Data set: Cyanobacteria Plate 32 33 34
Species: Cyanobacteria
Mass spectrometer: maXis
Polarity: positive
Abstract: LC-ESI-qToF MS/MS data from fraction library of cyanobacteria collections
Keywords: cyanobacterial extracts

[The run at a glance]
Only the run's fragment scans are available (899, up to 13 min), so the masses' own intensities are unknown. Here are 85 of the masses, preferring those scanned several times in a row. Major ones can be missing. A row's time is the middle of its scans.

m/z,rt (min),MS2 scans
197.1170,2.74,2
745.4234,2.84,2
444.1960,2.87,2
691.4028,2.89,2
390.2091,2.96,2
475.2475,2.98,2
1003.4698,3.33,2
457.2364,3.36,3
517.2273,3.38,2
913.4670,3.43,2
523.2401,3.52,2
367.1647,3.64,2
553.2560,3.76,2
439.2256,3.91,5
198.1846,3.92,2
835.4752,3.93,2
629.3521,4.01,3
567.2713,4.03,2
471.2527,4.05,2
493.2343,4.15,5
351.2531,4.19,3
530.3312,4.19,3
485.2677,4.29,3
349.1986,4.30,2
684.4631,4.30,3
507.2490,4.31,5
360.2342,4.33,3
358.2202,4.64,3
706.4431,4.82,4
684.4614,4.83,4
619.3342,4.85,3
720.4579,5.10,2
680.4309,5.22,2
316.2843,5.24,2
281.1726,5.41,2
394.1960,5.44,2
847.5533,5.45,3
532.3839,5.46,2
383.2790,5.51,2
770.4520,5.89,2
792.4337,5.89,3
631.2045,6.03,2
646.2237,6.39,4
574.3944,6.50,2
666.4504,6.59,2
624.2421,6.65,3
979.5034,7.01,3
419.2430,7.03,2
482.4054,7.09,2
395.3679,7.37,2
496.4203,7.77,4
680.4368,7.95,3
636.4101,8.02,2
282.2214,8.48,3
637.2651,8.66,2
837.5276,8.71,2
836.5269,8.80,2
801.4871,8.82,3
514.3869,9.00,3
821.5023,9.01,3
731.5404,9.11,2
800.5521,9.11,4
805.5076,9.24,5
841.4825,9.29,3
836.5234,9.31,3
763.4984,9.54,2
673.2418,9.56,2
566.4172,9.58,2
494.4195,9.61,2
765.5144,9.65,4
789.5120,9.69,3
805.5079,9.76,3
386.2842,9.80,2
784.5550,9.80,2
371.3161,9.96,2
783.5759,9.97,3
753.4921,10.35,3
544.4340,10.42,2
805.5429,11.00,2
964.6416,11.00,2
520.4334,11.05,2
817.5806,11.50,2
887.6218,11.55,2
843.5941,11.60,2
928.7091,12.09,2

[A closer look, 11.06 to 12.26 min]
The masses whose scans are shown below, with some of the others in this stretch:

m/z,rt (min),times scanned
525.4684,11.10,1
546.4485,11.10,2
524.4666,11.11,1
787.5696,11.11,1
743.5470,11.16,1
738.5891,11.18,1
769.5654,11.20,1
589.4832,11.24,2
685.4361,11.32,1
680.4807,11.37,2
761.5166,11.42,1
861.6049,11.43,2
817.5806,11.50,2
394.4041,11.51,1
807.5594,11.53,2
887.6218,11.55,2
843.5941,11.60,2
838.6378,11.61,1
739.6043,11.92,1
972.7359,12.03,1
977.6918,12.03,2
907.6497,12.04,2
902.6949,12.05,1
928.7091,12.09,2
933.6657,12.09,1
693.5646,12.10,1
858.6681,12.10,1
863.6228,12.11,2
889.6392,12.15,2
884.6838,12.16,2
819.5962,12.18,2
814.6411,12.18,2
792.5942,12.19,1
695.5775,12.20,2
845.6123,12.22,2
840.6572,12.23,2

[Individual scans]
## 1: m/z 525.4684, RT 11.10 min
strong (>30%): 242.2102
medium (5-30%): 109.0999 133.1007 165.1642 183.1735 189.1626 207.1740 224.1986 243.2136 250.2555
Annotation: Best ion formula, uncertain: C32H62NO4+. The selected precursor is its M+1 isotope peak. Estimated probability 0.63.

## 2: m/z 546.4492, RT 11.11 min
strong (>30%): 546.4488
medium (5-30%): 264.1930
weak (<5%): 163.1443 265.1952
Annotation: Tentatively the lipid Cer 32:2;O3 (C32H61NO4, [M+Na]+). Another ion of the same compound would help confirm this. Estimated probability 0.54.
Peak assignments:
  546.4488 = C32H61NNaO4+ (precursor)
  264.1930 = C14H27NNaO2+

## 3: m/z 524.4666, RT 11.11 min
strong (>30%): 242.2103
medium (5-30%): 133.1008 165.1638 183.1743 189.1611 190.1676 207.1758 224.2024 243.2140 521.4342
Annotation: Comes out with scan 2, and the two masses fit one molecule, C32H61NO4, as [M+Na]+ there and [M+H]+ here. Tentatively the lipid Cer 32:2;O3 (C32H61NO4, [M+H]+). Estimated probability 0.58.
Peak assignments:
  242.2103 = C14H28NO2+
  183.1743 = C12H23O+
  165.1638 = C12H21+
  133.1008 = C10H13+

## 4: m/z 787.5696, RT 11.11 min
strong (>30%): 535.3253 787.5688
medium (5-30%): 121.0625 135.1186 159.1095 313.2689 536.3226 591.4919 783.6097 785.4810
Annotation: No confident match or formula.

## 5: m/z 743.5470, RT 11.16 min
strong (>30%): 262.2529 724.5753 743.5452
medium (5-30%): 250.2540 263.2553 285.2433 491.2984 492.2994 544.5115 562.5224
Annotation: Best ion formula, uncertain: C43H76NaO8+. Another ion of the same compound would help confirm this.

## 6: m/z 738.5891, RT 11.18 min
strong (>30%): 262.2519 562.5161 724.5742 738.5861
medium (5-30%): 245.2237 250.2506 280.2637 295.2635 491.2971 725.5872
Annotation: Composition C43H80NO8+; not identified further. Estimated probability 0.94. Likely class: Sphingolipids.
Peak assignments:
  738.5861 = C43H80NO8+ (precursor)
  724.5742 = C42H78NO8+ (CH2 lost)
  562.5161 = C36H68NO3+ (C7H12O5 lost)
  295.2635 = C19H35O2+
  280.2637 = C18H34NO+
  262.2519 = C18H32N+

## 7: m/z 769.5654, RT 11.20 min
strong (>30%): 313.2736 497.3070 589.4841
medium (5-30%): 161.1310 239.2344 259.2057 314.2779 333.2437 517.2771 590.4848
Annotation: Not annotated.

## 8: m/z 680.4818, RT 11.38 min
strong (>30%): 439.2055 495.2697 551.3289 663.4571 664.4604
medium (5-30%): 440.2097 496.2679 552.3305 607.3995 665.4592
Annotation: [M+NH4]+ of C42H63O4P, probably Tris(2,4-di-tert-butylphenyl)phosphate, CC(C)(C)c1ccc(OP(=O)(Oc2ccc(C(C)(C)C)cc2C(C)(C)C)Oc2ccc(C(C)(C)C)cc2C(C)(C)C)c(C(C)(C)C)c1. Estimated probability 0.84. Likely class: Organic phosphoric acids and derivatives.
Peak assignments:
  663.4571 = C42H64O4P+ (NH3 lost)
  551.3289 = C34H48O4P+ (C8H19N lost)
  439.2055 = C26H32O4P+
Possible structures for C42H63O4P [M+NH4]+ (probability):
  Tris(2,4-di-tert-butylphenyl)phosphate, CC(C)(C)c1ccc(OP(=O)(Oc2ccc(C(C)(C)C)cc2C(C)(C)C)Oc2ccc(C(C)(C)C)cc2C(C)(C)C)c(C(C)(C)C)c1: 0.84
  none of these: 0.16

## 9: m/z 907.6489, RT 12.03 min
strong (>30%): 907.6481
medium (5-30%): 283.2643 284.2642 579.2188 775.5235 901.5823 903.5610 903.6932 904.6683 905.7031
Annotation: Composition C50H92NaO12+; not identified further. Another ion of the same compound would help confirm this.

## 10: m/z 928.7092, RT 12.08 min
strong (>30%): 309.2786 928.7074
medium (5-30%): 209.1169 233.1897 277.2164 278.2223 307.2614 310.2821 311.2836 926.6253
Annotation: Best ion formula, uncertain: C52H98NO12+. Estimated probability 0.65.
Peak assignments:
  928.7074 = C52H98NO12+ (precursor)
  309.2786 = C20H37O2+
  307.2614 = C20H35O2+
  277.2164 = C18H29O2+
  233.1897 = C16H25O+
  209.1169 = C12H17O3+
Possible structures for C52H94O12 [M+NH4]+ (probability):
  CCCCCCCCC=CCCCCCCCC(=O)OCCOCCOCCOCCOCCOCCOCCOCCOCCOCCOc1ccc(CCCCCCCC)cc1 (in silico): 0.14
  none of these: 0.86

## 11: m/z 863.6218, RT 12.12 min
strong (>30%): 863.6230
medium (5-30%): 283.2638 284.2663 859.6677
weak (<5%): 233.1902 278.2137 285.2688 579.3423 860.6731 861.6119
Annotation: Composition C48H88NaO11+; not identified further. Another ion of the same compound would help confirm this.

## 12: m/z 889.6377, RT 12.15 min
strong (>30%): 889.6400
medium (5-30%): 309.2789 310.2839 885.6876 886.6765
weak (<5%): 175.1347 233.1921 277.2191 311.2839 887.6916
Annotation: Best ion formula, uncertain: C50H90NaO11+. Another ion of the same compound would help confirm this.

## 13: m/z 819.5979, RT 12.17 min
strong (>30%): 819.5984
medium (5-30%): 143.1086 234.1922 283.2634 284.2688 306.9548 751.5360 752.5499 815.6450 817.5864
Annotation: Composition C46H84NaO10+; not identified further. Another ion of the same compound would help confirm this.

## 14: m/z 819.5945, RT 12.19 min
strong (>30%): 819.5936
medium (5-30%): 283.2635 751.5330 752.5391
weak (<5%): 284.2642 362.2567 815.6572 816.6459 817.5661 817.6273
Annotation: [M+Na]+ of C46H84O10; a weak lead is CCCCCCCCCCCCCCCC(=O)OCCOCCOCCOCCOCCOCCOCCOCCOc1ccc(CCCCCCCC)cc1 or something close to it. Another ion of the same compound would help confirm this. Estimated probability 0.52.
Peak assignments:
  819.5936 = C46H84NaO10+ (precursor)
  751.5330 = C41H76NaO10+ (C5H8 lost)
  283.2635 = C18H35O2+

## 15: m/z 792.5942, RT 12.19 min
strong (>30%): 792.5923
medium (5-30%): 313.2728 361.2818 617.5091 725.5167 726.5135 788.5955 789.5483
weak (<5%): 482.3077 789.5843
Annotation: Best ion formula, uncertain: C44H83NNaO9+. Another ion of the same compound would help confirm this.

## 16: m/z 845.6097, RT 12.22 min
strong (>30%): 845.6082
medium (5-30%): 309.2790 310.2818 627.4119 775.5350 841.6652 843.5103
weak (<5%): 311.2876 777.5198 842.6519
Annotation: Best ion formula, uncertain: C48H86NaO10+. Another ion of the same compound would help confirm this.

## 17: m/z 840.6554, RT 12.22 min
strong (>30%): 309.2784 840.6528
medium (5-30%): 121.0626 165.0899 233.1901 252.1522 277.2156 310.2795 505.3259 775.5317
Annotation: Likely formula C48H86O10 ([M+NH4]+, ion C48H90NO10+). Estimated probability 0.75.
Peak assignments:
  840.6528 = C48H90NO10+ (precursor)
  309.2784 = C20H37O2+
  277.2156 = C18H29O2+
  233.1901 = C16H25O+
  165.0899 = C10H13O2+
Possible structures for C48H86O10 [M+NH4]+ (probability):
  CCCCCCCCC=CCCCCCCCC(=O)OCCOCCOCCOCCOCCOCCOCCOCCOc1ccc(CCCCCCCC)cc1 (in silico): 0.22
  none of these: 0.78

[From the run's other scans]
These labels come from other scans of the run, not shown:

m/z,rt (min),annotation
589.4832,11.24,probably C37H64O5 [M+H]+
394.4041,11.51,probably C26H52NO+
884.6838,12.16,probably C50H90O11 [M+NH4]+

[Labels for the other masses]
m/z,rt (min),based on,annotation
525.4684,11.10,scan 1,perhaps an isotope peak of C32H62NO4+
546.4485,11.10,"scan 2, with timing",probably [M+Na]+ of the molecule that gives 524.4666 (tentatively Cer 32:2;O3)
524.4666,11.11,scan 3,"tentatively Cer 32:2;O3, C32H61NO4 [M+H]+"
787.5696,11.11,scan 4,unknown
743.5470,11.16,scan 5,tentatively C43H76NaO8+
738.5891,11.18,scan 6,C43H80NO8+
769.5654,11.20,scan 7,unknown
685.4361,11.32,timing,"probably [M+Na]+ of the molecule that gives 680.4807 (likely Tris(2,4-di-tert-butylphenyl)phosphate), usually a lab contaminant"
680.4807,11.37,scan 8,"likely Tris(2,4-di-tert-butylphenyl)phosphate, C42H63O4P [M+NH4]+, usually a lab contaminant"
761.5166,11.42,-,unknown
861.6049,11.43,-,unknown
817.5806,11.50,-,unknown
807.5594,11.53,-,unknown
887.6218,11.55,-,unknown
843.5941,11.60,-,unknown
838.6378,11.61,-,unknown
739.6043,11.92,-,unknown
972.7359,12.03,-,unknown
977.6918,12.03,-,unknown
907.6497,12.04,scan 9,probably C50H92NaO12+
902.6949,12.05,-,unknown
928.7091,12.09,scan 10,tentatively C52H98NO12+
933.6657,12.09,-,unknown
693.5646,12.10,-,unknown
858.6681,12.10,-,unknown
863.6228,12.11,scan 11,probably C48H88NaO11+
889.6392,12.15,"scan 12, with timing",probably [M+Na]+ of the molecule that gives 884.6838 (C50H90O11)
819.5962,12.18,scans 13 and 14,"tentatively CCCCCCCCCCCCCCCC(=O)OCCOCCOCCOCCOCCOCCOCCOCCOc1ccc(CCCCCCCC)cc1 or an isomer, C46H84O10 [M+Na]+, usually a lab contaminant"
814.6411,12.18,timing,"probably [M+NH4]+ of the molecule that gives 819.5962 (C46H84O10), usually a lab contaminant"
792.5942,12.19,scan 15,tentatively C44H83NNaO9+
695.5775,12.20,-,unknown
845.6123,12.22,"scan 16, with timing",probably [M+Na]+ of the molecule that gives 840.6572 (C48H86O10)
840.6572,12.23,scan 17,probably C48H86O10 [M+NH4]+

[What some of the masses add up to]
- At 11.11 min, 2 masses probably come from one molecule, tentatively Cer 32:2;O3 (C32H61NO4): 524.4666 [M+H]+ and 546.4485 [M+Na]+.
- At 11.37 min, 2 masses probably come from one molecule, likely Tris(2,4-di-tert-butylphenyl)phosphate (C42H63O4P), usually a lab contaminant: 680.4807 [M+NH4]+ and 685.4361 [M+Na]+.
- At 12.16 min, 2 masses probably come from one molecule, C50H90O11: 884.6838 [M+NH4]+ and 889.6392 [M+Na]+.
- At 12.18 min, 2 masses probably come from one molecule, tentatively CCCCCCCCCCCCCCCC(=O)OCCOCCOCCOCCOCCOCCOCCOCCOc1ccc(CCCCCCCC)cc1 or an isomer (C46H84O10), usually a lab contaminant: 819.5962 [M+Na]+ and 814.6411 [M+NH4]+.
- At 12.23 min, 2 masses probably come from one molecule, C48H86O10: 840.6572 [M+NH4]+ and 845.6123 [M+Na]+.